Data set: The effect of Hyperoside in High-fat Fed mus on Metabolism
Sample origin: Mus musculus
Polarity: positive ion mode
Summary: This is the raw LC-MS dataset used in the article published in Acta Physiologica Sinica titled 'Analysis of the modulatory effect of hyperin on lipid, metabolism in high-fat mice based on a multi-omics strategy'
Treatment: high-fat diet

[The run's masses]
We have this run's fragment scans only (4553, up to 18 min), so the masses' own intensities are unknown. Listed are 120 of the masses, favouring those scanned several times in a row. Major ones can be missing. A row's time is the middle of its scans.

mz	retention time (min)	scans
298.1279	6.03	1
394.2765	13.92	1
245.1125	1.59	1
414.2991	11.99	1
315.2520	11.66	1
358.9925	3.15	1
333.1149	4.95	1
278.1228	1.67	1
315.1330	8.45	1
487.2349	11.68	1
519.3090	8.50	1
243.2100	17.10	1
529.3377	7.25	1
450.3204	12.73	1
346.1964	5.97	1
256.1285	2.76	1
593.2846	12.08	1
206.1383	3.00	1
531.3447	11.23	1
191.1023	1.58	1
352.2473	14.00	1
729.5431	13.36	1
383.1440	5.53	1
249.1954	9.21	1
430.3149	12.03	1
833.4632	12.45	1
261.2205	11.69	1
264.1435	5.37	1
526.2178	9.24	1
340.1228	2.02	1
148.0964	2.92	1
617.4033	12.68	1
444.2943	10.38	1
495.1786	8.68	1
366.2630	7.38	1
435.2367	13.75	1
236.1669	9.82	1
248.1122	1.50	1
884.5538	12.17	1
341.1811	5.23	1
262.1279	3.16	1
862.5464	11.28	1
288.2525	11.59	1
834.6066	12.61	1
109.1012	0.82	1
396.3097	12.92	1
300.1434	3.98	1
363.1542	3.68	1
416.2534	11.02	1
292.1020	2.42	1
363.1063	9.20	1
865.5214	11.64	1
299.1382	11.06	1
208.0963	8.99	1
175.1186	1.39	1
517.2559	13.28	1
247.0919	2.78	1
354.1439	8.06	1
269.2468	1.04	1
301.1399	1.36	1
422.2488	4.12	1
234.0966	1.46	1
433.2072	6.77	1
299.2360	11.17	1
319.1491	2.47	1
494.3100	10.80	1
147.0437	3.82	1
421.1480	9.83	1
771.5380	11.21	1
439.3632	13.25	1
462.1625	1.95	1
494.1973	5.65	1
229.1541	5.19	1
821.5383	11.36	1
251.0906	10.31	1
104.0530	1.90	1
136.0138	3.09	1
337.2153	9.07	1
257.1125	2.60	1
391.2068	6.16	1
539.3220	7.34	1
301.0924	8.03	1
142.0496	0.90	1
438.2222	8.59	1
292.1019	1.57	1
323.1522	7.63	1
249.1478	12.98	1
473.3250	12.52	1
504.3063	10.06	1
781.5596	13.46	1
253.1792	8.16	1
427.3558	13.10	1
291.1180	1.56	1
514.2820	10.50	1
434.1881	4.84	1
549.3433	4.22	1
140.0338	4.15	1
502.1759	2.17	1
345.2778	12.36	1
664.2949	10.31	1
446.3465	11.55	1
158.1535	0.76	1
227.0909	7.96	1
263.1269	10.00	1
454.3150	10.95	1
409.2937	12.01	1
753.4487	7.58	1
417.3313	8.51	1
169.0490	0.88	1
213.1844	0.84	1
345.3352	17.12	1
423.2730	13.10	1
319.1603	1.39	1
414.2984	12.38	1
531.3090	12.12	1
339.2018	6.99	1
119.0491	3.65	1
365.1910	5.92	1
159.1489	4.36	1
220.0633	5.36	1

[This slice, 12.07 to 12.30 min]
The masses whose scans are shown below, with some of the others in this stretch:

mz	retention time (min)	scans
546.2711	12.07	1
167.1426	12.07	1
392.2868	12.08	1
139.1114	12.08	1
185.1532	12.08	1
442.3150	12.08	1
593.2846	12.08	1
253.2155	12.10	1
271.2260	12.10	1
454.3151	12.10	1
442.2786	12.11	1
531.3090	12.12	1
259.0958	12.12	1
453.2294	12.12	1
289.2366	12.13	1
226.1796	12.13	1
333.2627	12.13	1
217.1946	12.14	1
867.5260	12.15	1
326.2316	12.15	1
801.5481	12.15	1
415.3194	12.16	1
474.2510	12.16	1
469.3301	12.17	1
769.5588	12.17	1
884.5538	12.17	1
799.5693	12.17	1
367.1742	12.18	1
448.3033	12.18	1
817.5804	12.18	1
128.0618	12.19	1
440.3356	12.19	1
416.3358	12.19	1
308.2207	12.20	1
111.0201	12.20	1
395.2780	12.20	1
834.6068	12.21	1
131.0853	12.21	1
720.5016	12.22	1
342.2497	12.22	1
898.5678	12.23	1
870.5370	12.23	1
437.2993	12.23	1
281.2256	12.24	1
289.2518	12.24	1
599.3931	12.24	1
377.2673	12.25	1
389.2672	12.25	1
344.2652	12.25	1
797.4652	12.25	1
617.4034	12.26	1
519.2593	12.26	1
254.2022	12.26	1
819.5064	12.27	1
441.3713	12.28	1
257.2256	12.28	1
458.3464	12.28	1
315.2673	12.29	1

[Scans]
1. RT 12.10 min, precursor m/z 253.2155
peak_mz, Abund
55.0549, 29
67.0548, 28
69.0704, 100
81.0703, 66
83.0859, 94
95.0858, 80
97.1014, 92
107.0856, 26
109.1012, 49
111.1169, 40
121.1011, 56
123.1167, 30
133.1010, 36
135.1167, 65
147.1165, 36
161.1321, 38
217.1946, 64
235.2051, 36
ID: Ion formula C16H29O2+; adduct and structure open. Likely class: Fatty Acyls.
Peak assignments:
- 55.0549: C4H7+
- 67.0548: C5H7+
- 69.0704: C5H9+
- 81.0703: C6H9+
- 83.0859: C6H11+
- 95.0858: C7H11+
- 97.1014: C7H13+
- 107.0856: C8H11+
- 109.1012: C8H13+
- 111.1169: C8H15+
- 121.1011: C9H13+
- 123.1167: C9H15+
- 133.1010: C10H13+
- 135.1167: C10H15+
- 217.1946: C16H25+ loss of 2 H2O
- 235.2051: C16H27O+ loss of H2O

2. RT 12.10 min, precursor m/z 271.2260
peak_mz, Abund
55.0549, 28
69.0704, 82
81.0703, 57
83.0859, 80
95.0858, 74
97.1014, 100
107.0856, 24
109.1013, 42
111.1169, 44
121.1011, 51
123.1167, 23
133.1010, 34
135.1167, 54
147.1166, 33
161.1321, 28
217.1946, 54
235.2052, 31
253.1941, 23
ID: Ion formula C16H31O3+; adduct and structure open. Likely class: Fatty Acyls.
Peak assignments:
- 55.0549: C4H7+
- 69.0704: C5H9+
- 81.0703: C6H9+
- 83.0859: C6H11+
- 95.0858: C7H11+
- 97.1014: C7H13+
- 107.0856: C8H11+
- 109.1013: C8H13+
- 111.1169: C8H15+
- 121.1011: C9H13+
- 123.1167: C9H15+
- 133.1010: C10H13+
- 135.1167: C10H15+
- 147.1166: C11H15+
- 217.1946: C16H25+ loss of 3 H2O
- 235.2052: C16H27O+ loss of 2 H2O

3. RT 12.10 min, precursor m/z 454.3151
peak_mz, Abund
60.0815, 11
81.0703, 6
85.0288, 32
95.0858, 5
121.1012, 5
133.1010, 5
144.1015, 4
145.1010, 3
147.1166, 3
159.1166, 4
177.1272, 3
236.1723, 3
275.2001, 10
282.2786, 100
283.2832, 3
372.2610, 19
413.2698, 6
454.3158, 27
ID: Best ion formula, uncertain: C25H44NO6+.
Peak assignments:
- 60.0815: C3H10N+
- 81.0703: C6H9+
- 85.0288: C4H5O2+
- 95.0858: C7H11+
- 121.1012: C9H13+
- 133.1010: C10H13+
- 144.1015: C7H14NO2+
- 159.1166: C12H15+
- 275.2001: C18H27O2+
- 282.2786: C18H36NO+
- 454.3158: precursor

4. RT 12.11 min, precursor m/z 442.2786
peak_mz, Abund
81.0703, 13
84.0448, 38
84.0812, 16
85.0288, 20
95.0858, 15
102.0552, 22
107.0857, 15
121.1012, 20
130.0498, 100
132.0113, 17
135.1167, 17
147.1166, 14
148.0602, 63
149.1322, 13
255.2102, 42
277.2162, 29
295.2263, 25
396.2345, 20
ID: Ion C23H40NO7+, likely [M+H]+ of C23H39NO7; structure open. Likely class: Carboxylic acids and derivatives.
Peak assignments:
- 81.0703: C6H9+
- 84.0448: C4H6NO+
- 84.0812: C5H10N+
- 85.0288: C4H5O2+
- 95.0858: C7H11+
- 102.0552: C4H8NO2+
- 107.0857: C8H11+
- 121.1012: C9H13+
- 130.0498: C5H8NO3+
- 135.1167: C10H15+
- 147.1166: C11H15+
- 148.0602: C5H10NO4+
- 149.1322: C11H17+
- 277.2162: C18H29O2+
- 295.2263: C18H31O3+

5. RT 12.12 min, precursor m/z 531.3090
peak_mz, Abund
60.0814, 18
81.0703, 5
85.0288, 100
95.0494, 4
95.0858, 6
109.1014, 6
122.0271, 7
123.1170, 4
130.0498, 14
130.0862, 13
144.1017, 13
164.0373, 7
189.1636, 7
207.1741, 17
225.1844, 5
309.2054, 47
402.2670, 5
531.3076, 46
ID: Small ions: 144.1017 C7H14NO2+, 130.0862 C6H12NO2+, 130.0498 C5H8NO3+, 109.1014 C8H13+, 95.0858 C7H11+, 85.0288 C4H5O2+. Often a marker: 85.0288 (the acylcarnitine marker); isomers are possible. Tentative formulas, best first: C26H47N2O7S+ 0.43. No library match.

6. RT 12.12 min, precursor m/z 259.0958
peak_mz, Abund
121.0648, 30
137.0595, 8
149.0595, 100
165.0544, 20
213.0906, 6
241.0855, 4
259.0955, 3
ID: Best structure, with high confidence: O-Desmethylangolensin, CC(C(=O)c1ccc(O)cc1O)c1ccc(O)cc1 (C15H14O4, [M+H]+).
Possible structures for C15H14O4 [M+H]+ (probability):
- O-Desmethylangolensin, CC(C(=O)c1ccc(O)cc1O)c1ccc(O)cc1 (97%)
- not listed (3%)
Peak assignments:
- 121.0648: C8H9O+ (*C(C)c1ccc(O)cc1)
- 137.0595: C8H9O2+
- 149.0595: C9H9O2+ (*C(=O)C(C)c1ccc(O)cc1)
- 165.0544: C9H9O3+ (*C(C)C(=O)c1ccc(O)cc1O)
- 213.0906: C14H13O2+ loss of CH2O2
- 241.0855: C15H13O3+ loss of H2O
- 259.0955: precursor

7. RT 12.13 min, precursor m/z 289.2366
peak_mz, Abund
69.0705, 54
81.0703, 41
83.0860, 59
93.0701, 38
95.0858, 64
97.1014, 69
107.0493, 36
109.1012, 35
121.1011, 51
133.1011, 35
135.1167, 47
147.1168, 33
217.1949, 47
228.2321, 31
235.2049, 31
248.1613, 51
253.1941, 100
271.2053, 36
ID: Ion formula C16H33O4+; adduct and structure open. Likely class: Fatty Acyls.
Peak assignments:
- 69.0705: C5H9+
- 81.0703: C6H9+
- 83.0860: C6H11+
- 93.0701: C7H9+
- 95.0858: C7H11+
- 97.1014: C7H13+
- 107.0493: C7H7O+
- 109.1012: C8H13+
- 121.1011: C9H13+
- 133.1011: C10H13+
- 135.1167: C10H15+
- 147.1168: C11H15+
- 217.1949: C16H25+
- 235.2049: C16H27O+ loss of 3 H2O

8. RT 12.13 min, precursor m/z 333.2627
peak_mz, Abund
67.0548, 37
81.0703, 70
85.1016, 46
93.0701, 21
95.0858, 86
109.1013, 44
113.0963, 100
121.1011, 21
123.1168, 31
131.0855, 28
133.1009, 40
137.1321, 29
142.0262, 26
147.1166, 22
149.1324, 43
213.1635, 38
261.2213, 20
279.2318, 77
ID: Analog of FA 18:1;O2; mass difference +18.0106, +H2O. 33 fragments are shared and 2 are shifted. That gives C18H37O5+. The link is tentative.
Peak assignments:
- 67.0548: C5H7+
- 81.0703: C6H9+
- 85.1016: C6H13+
- 93.0701: C7H9+
- 95.0858: C7H11+
- 109.1013: C8H13+
- 113.0963: C7H13O+
- 121.1011: C9H13+
- 123.1168: C9H15+
- 133.1009: C10H13+
- 137.1321: C10H17+
- 147.1166: C11H15+
- 149.1324: C11H17+
- 261.2213: C18H29O+
- 279.2318: C18H31O2+ loss of 3 H2O

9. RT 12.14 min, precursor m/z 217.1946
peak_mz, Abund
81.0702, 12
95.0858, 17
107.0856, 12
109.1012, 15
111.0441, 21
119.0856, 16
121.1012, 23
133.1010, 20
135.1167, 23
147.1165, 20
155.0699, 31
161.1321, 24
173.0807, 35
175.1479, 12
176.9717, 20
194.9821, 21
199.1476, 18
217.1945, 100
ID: Ion formula C16H25+; adduct and structure open.
Peak assignments:
- 81.0702: C6H9+
- 95.0858: C7H11+
- 107.0856: C8H11+
- 109.1012: C8H13+
- 119.0856: C9H11+ loss of C7H14
- 121.1012: C9H13+ loss of C7H12
- 133.1010: C10H13+ loss of C6H12
- 135.1167: C10H15+ loss of C6H10
- 147.1165: C11H15+ loss of C5H10
- 161.1321: C12H17+ loss of C4H8
- 175.1479: C13H19+ loss of C3H6
- 217.1945: precursor

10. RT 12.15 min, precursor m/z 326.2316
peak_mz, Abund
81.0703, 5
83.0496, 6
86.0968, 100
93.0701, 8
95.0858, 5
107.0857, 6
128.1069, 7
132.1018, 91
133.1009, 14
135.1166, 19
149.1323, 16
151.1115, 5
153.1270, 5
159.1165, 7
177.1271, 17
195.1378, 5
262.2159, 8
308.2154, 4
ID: Ion C18H32NO4+, likely [M+H]+ of C18H31NO4; structure open.
Possible structures for C18H31NO4 [M+H]+ (probability):
- N-<9,10-dihydrojasmonoyl>-(S)-isoleucine, CCCCCC1C(=O)CCC1CC(=O)NC(C(=O)O)C(C)CC (21%)
- not listed (79%)
Peak assignments:
- 81.0703: C6H9+
- 83.0496: C5H7O+
- 86.0968: C5H12N+
- 93.0701: C7H9+
- 95.0858: C7H11+
- 107.0857: C8H11+
- 128.1069: C7H14NO+
- 132.1018: C6H14NO2+
- 133.1009: C10H13+
- 135.1166: C10H15+
- 149.1323: C11H17+
- 151.1115: C10H15O+
- 153.1270: C10H17O+
- 159.1165: C12H15+
- 177.1271: C12H17O+
- 195.1378: C12H19O2+
- 262.2159: C17H28NO+ loss of CH2O2 + H2O

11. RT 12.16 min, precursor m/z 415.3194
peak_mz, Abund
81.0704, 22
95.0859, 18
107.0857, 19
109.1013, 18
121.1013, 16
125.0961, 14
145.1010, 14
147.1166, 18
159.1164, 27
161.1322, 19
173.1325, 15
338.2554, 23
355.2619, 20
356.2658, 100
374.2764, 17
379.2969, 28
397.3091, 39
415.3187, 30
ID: Ion formula C27H43O3+; adduct and structure open. Likely class: Steroids and steroid derivatives.
Peak assignments:
- 81.0704: C6H9+
- 95.0859: C7H11+
- 107.0857: C8H11+
- 109.1013: C8H13+
- 121.1013: C9H13+
- 125.0961: C8H13O+
- 145.1010: C11H13+
- 147.1166: C11H15+
- 159.1164: C12H15+
- 161.1322: C12H17+
- 173.1325: C13H17+
- 355.2619: C24H35O2+ loss of C3H8O
- 397.3091: C27H41O2+ loss of H2O
- 415.3187: precursor

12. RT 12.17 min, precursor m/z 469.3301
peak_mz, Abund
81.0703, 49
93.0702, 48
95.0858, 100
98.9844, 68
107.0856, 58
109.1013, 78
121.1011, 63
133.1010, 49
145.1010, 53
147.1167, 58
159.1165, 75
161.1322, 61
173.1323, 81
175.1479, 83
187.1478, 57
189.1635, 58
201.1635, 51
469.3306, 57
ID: Ion formula C30H45O4+; adduct and structure open.
Peak assignments:
- 81.0703: C6H9+
- 93.0702: C7H9+
- 95.0858: C7H11+
- 107.0856: C8H11+
- 109.1013: C8H13+
- 121.1011: C9H13+
- 133.1010: C10H13+
- 145.1010: C11H13+
- 147.1167: C11H15+
- 159.1165: C12H15+
- 161.1322: C12H17+
- 173.1323: C13H17+
- 175.1479: C13H19+
- 187.1478: C14H19+
- 189.1635: C14H21+
- 201.1635: C15H21+
- 469.3306: precursor

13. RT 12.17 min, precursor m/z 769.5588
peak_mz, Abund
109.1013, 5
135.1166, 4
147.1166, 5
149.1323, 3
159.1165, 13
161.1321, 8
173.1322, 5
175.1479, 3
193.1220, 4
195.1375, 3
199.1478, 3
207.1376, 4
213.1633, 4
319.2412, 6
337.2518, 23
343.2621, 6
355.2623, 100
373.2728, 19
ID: Small ions: 161.1321 C12H17+, 159.1165 C12H15+, 147.1166 C11H15+. No confident formula. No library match.

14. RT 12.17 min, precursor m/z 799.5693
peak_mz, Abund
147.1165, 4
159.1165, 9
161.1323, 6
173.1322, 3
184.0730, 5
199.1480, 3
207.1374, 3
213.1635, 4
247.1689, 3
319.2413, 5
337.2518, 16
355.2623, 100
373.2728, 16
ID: Ion formula C48H79O9+; adduct and structure open. This ion alone may not settle the call.
Peak assignments:
- 147.1165: C11H15+
- 159.1165: C12H15+
- 161.1323: C12H17+
- 213.1635: C16H21+
- 319.2413: C24H31+
- 337.2518: C24H33O+
- 355.2623: C24H35O2+
- 373.2728: C24H37O3+

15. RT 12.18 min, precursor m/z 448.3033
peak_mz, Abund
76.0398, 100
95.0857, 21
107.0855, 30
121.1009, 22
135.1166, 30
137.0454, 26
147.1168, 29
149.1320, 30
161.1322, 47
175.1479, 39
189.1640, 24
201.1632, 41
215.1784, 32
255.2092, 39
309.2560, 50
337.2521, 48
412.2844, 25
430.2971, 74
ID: Best ion formula, uncertain: C26H42NO5+. Likely class: Steroids and steroid derivatives.
Peak assignments:
- 76.0398: C2H6NO2+
- 95.0857: C7H11+
- 107.0855: C8H11+
- 121.1009: C9H13+
- 135.1166: C10H15+
- 147.1168: C11H15+
- 149.1320: C11H17+
- 161.1322: C12H17+
- 175.1479: C13H19+
- 189.1640: C14H21+
- 201.1632: C15H21+
- 215.1784: C16H23+
- 337.2521: C24H33O+
- 412.2844: C26H38NO3+ loss of 2 H2O

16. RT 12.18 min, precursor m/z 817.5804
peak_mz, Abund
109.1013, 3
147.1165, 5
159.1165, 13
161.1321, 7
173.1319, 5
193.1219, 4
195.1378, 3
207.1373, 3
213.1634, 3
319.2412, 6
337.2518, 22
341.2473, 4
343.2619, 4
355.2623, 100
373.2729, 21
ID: Ion formula C48H81O10+; adduct and structure open.
Peak assignments:
- 147.1165: C11H15+
- 159.1165: C12H15+
- 161.1321: C12H17+
- 173.1319: C13H17+
- 319.2412: C24H31+
- 337.2518: C24H33O+
- 355.2623: C24H35O2+
- 373.2729: C24H37O3+

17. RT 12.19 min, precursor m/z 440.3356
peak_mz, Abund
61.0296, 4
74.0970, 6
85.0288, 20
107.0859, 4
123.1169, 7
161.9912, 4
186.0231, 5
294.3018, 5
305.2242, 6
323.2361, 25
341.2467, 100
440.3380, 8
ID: Tentative formulas, best first: C25H46NO5+ 0.83. If C25H46NO5+: fragments: 341.2467 C23H33O2+, 323.2361 C23H31O+, 123.1169 C9H15+, 107.0859 C8H11+, 85.0288 C4H5O2+. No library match.

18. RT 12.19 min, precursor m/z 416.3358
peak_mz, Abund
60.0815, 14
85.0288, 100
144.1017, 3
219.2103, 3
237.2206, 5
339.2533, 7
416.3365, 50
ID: Level 3: CAR 16:0;O | C23H45NO5 | [M+H]+. The places of the oxygens and of any double bond are not determined.
Peak assignments:
- 60.0815: C3H10N+
- 85.0288: C4H5O2+
- 237.2206: C16H29O+
- 339.2533: C20H35O4+
- 416.3365: precursor

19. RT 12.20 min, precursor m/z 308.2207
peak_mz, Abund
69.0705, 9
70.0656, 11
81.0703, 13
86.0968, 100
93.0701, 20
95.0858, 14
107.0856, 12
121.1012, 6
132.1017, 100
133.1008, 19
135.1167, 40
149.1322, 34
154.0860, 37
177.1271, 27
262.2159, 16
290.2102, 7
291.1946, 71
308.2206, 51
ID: Appears at about the same time as scan 10, and together they fit one molecule, C18H31NO4, as [M+H]+ there and [M+H-H2O]+ here. The ion is then C18H30NO3+.
Peak assignments:
- 69.0705: C5H9+
- 70.0656: C4H8N+
- 81.0703: C6H9+
- 86.0968: C5H12N+
- 93.0701: C7H9+
- 95.0858: C7H11+
- 107.0856: C8H11+
- 121.1012: C9H13+
- 132.1017: C6H14NO2+
- 133.1008: C10H13+
- 135.1167: C10H15+
- 149.1322: C11H17+
- 154.0860: C8H12NO2+
- 177.1271: C12H17O+
- 262.2159: C17H28NO+ loss of CH2O2
- 291.1946: C18H27O3+ loss of NH3
- 308.2206: precursor

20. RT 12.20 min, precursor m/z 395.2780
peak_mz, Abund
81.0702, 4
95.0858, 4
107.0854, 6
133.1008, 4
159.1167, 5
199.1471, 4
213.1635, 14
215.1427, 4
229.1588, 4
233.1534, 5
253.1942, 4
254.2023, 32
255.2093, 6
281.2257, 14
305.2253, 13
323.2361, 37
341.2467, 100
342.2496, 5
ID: Ion formula C23H39O5+; adduct and structure open.
Peak assignments:
- 95.0858: C7H11+
- 107.0854: C8H11+
- 159.1167: C12H15+
- 199.1471: C15H19+
- 213.1635: C16H21+
- 215.1427: C15H19O+
- 233.1534: C15H21O2+
- 281.2257: C21H29+
- 305.2253: C23H29+
- 323.2361: C23H31O+
- 341.2467: C23H33O2+ loss of 3 H2O

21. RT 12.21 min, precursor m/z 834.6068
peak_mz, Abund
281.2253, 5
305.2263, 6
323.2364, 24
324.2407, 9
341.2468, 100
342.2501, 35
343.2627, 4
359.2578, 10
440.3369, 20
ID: Ion formula C48H84NO10+; adduct and structure open. This ion alone may not settle the call.
Peak assignments:
- 281.2253: C21H29+
- 305.2263: C23H29+
- 323.2364: C23H31O+
- 341.2468: C23H33O2+
- 343.2627: C23H35O2+
- 359.2578: C23H35O3+
- 440.3369: C25H46NO5+

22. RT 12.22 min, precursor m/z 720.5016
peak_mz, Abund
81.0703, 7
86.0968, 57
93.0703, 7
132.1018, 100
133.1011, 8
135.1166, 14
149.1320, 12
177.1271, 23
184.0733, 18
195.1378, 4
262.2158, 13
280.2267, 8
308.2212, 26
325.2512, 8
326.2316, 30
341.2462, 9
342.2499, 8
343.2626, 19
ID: Tentative formulas, best first: C41H70NO9+ 0.56. If right, neutral C41H69NO9, [M+H]+. If C41H70NO9+: peaks explained: 343.2626 C23H35O2+, 341.2462 C23H33O2+, 326.2316 C18H32NO4+, 308.2212 C18H30NO3+, 280.2267 C17H30NO2+, 262.2158 C17H28NO+, 177.1271 C12H17O+, 149.1320 C11H17+, 135.1166 C10H15+, 133.1011 C10H13+, 132.1018 C6H14NO2+, 93.0703 C7H9+, 86.0968 C5H12N+, 81.0703 C6H9+. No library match.

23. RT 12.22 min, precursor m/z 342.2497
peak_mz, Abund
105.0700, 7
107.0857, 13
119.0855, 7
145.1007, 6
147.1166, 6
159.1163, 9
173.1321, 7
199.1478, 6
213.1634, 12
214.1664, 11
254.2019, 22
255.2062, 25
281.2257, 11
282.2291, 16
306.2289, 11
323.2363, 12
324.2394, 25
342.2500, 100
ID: Mass differences fit H2O to 324.2394, 2 H2O to 306.2289, C2H4O2 to 282.2291. Small ions: 173.1321 C13H17+, 159.1163 C12H15+, 147.1166 C11H15+, 145.1007 C11H13+, 119.0855 C9H11+, 107.0857 C8H11+, 105.0700 C8H9+. No confident formula. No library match.

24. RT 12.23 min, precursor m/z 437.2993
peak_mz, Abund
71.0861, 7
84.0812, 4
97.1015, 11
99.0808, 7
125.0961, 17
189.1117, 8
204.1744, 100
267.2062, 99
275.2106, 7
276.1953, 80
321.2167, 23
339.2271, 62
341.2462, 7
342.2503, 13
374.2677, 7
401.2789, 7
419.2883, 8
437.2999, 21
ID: Best ion formula, uncertain: C24H41N2O5+.
Peak assignments:
- 71.0861: C5H11+
- 84.0812: C5H10N+
- 97.1015: C7H13+
- 99.0808: C6H11O+
- 125.0961: C8H13O+
- 189.1117: C9H17O4+
- 204.1744: C14H22N+
- 267.2062: C15H27N2O2+
- 276.1953: C17H26NO2+
- 321.2167: C18H29N2O3+
- 339.2271: C18H31N2O4+ loss of C6H10O
- 341.2462: C23H33O2+
- 374.2677: C23H36NO3+ loss of CH5NO2
- 401.2789: C24H37N2O3+ loss of 2 H2O
- 437.2999: precursor

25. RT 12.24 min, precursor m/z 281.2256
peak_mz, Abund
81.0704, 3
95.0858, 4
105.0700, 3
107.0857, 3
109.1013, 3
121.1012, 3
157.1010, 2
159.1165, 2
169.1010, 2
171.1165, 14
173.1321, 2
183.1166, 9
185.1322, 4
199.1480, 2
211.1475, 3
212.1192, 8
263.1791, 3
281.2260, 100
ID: Best ion formula, uncertain: C21H29+.
Peak assignments:
- 81.0704: C6H9+
- 95.0858: C7H11+
- 105.0700: C8H9+
- 107.0857: C8H11+
- 109.1013: C8H13+
- 121.1012: C9H13+
- 157.1010: C12H13+
- 159.1165: C12H15+
- 169.1010: C13H13+
- 171.1165: C13H15+
- 173.1321: C13H17+
- 183.1166: C14H15+ loss of C7H14
- 185.1322: C14H17+ loss of C7H12
- 199.1480: C15H19+ loss of C6H10
- 211.1475: C16H19+ loss of C5H10
- 281.2260: precursor

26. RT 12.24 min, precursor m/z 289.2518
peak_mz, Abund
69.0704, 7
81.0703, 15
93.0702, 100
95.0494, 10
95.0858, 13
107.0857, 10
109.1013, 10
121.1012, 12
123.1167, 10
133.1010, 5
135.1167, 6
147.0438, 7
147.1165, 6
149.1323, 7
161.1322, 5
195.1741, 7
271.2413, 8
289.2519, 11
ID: Ion formula C20H33O+; adduct and structure open.
Peak assignments:
- 69.0704: C5H9+
- 81.0703: C6H9+
- 93.0702: C7H9+
- 95.0494: C6H7O+
- 95.0858: C7H11+
- 107.0857: C8H11+
- 109.1013: C8H13+
- 121.1012: C9H13+
- 123.1167: C9H15+
- 133.1010: C10H13+
- 135.1167: C10H15+
- 147.1165: C11H15+
- 149.1323: C11H17+
- 161.1322: C12H17+
- 195.1741: C13H23O+ loss of C7H10
- 271.2413: C20H31+ loss of H2O
- 289.2519: precursor

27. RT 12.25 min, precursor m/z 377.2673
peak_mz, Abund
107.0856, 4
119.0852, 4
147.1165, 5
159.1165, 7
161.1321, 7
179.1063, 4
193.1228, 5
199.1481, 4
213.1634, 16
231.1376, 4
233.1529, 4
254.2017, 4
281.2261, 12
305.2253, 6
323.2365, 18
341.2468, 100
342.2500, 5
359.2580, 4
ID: [M+H-H2O]+ of C23H38O5; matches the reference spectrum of CC(CC(=O)O)C1CCC2C3C(O)CC4CC(O)CCC4(C)C3CC(O)C12C.
Peak assignments:
- 107.0856: C8H11+
- 119.0852: C9H11+
- 147.1165: C11H15+
- 159.1165: C12H15+
- 161.1321: C12H17+
- 179.1063: C11H15O2+
- 193.1228: C12H17O2+
- 199.1481: C15H19+
- 213.1634: C16H21+
- 231.1376: C15H19O2+
- 233.1529: C15H21O2+
- 281.2261: C21H29+
- 305.2253: C23H29+
- 323.2365: C23H31O+ loss of 3 H2O
- 341.2468: C23H33O2+ loss of 2 H2O
- 359.2580: C23H35O3+ loss of H2O

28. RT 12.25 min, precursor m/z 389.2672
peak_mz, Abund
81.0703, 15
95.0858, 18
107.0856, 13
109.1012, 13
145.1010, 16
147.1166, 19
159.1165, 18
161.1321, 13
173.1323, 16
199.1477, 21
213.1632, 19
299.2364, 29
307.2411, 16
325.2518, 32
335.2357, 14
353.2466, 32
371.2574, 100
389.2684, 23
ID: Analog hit: 3a,4b,7a-trihydroxy-5b-cholanoic acid | CC(CCC(=O)O)C1CCC2C3C(O)CC4C(O)C(O)CCC4(C)C3CCC12C | [M+H-2H2O]+ | delta +15.9949 | +O. 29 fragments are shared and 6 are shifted. Ion formula C24H37O4+. Most simply an extra oxygen (hydroxylated or oxidized form), position undetermined. Treat the relationship as a lead only.
Peak assignments:
- 95.0858: C7H11+
- 107.0856: C8H11+
- 109.1012: C8H13+
- 145.1010: C11H13+
- 147.1166: C11H15+
- 159.1165: C12H15+
- 161.1321: C12H17+
- 173.1323: C13H17+
- 199.1477: C15H19+
- 213.1632: C16H21+
- 335.2357: C24H31O+ loss of 3 H2O
- 353.2466: C24H33O2+ loss of 2 H2O
- 371.2574: C24H35O3+ loss of H2O
- 389.2684: precursor

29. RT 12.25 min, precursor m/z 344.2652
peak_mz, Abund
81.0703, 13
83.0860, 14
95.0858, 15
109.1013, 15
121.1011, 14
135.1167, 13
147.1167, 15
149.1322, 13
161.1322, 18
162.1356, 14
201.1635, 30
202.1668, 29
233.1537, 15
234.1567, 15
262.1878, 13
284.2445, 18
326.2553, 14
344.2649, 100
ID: Mass differences fit H2O to 326.2553, C2H4O2 to 284.2445. Small ions: 161.1322 C12H17+, 149.1322 C11H17+, 147.1167 C11H15+, 135.1167 C10H15+, 121.1011 C9H13+, 109.1013 C8H13+, 95.0858 C7H11+, 83.0860 C6H11+, 81.0703 C6H9+. No confident formula. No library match.

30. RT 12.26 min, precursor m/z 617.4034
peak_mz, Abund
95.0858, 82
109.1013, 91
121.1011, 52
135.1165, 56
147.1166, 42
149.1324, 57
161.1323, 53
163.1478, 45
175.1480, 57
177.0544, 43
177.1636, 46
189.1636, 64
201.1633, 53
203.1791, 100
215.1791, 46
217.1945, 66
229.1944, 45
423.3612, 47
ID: Ion formula C36H57O8+; adduct and structure open.
Possible structures for C36H58O9 [M+H-H2O]+ (probability):
- soyasapogenol B 3-O-beta-glucuronide, CC1(C)CC(O)C2(C)CCC3(C)C(=CCC4C5(C)CCC(OC6OC(C(=O)O)C(O)C(O)C6O)C(C)(CO)C5CCC43C)C2C1 (11%)
- not listed (89%)
Peak assignments:
- 95.0858: C7H11+
- 109.1013: C8H13+
- 121.1011: C9H13+
- 135.1165: C10H15+
- 147.1166: C11H15+
- 149.1324: C11H17+
- 161.1323: C12H17+
- 163.1478: C12H19+
- 175.1480: C13H19+
- 177.0544: C10H9O3+
- 177.1636: C13H21+
- 189.1636: C14H21+
- 201.1633: C15H21+
- 203.1791: C15H23+
- 215.1791: C16H23+
- 217.1945: C16H25+
- 229.1944: C17H25+
- 423.3612: C30H47O+

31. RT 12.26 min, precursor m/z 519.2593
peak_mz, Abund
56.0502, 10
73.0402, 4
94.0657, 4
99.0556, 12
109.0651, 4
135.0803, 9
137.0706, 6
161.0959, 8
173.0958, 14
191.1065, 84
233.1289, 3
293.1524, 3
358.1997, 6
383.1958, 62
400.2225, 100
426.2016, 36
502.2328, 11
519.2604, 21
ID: Best ion formula, uncertain: C29H35N4O5+.
Peak assignments:
- 56.0502: C3H6N+
- 99.0556: C4H7N2O+
- 109.0651: C7H9O+
- 135.0803: C9H11O+
- 137.0706: C7H9N2O+
- 161.0959: C11H13O+
- 173.0958: C12H13O+
- 191.1065: C12H15O2+
- 383.1958: C22H27N2O4+
- 400.2225: C22H30N3O4+
- 426.2016: C23H28N3O5+ loss of C6H7N
- 502.2328: C29H32N3O5+ loss of NH3
- 519.2604: precursor

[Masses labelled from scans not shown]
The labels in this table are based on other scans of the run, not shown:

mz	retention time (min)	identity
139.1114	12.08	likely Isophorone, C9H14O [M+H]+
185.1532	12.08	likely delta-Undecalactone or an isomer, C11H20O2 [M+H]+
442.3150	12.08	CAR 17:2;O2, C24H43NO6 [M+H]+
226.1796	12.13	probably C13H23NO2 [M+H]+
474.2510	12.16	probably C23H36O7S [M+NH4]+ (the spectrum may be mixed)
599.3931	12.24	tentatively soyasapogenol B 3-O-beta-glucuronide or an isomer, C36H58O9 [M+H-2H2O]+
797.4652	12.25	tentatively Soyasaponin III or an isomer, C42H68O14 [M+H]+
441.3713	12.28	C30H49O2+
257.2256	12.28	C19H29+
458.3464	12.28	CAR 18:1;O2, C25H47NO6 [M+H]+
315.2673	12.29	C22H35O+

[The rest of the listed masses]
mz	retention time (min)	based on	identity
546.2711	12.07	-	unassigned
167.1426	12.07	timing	probably [M+H-H2O]+ of the molecule that gives 185.1532 (likely delta-Undecalactone or an isomer)
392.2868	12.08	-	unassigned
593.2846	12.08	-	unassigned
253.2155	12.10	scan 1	C16H29O2+
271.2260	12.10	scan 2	C16H31O3+
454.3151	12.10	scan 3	tentatively C25H44NO6+
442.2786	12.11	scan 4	probably C23H39NO7 [M+H]+
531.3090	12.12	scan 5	unassigned
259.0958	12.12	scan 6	O-Desmethylangolensin, C15H14O4 [M+H]+
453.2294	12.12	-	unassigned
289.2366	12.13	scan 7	C16H33O4+
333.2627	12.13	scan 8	C18H37O5+
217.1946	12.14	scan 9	C16H25+
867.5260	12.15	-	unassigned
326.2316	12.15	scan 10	probably C18H31NO4 [M+H]+
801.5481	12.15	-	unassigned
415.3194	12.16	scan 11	C27H43O3+
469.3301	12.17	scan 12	C30H45O4+
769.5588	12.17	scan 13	unassigned
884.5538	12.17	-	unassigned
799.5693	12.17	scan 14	probably C48H79O9+
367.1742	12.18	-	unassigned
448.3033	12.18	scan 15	tentatively C26H42NO5+
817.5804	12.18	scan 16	C48H81O10+
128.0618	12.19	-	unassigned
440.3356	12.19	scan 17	unassigned
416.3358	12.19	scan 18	CAR 16:0;O, C23H45NO5 [M+H]+
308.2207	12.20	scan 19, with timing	probably [M+H-H2O]+ of the molecule that gives 326.2316 (C18H31NO4)
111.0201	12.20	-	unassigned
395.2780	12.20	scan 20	C23H39O5+
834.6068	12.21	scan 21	probably C48H84NO10+
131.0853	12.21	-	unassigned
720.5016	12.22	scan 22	unassigned
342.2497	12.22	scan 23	unassigned
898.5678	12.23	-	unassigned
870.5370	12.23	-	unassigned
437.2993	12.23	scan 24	tentatively C24H41N2O5+
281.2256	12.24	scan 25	tentatively C21H29+
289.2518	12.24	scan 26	C20H33O+
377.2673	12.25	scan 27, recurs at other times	putatively CC(CC(=O)O)C1CCC2C3C(O)CC4CC(O)CCC4(C)C3CC(O)C12C, C23H38O5 [M+H-H2O]+ (perhaps background, or a peak's tail)
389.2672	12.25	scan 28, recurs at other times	C24H37O4+ (perhaps background, or a peak's tail)
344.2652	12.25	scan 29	unassigned
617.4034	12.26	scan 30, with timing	probably [M+H-H2O]+ of the molecule that gives 599.3931 (tentatively soyasapogenol B 3-O-beta-glucuronide or an isomer)
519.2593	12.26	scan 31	tentatively C29H35N4O5+
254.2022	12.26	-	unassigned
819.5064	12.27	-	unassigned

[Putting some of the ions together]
- At 12.08 min, 2 masses probably come from one molecule, likely delta-Undecalactone or an isomer (C11H20O2): 185.1532 [M+H]+ and 167.1426 [M+H-H2O]+.
- At 12.15 min, 2 masses probably come from one molecule, C18H31NO4: 326.2316 [M+H]+ and 308.2207 [M+H-H2O]+.
- At 12.24 min, 2 masses probably come from one molecule, tentatively soyasapogenol B 3-O-beta-glucuronide or an isomer (C36H58O9): 599.3931 [M+H-2H2O]+ and 617.4034 [M+H-H2O]+.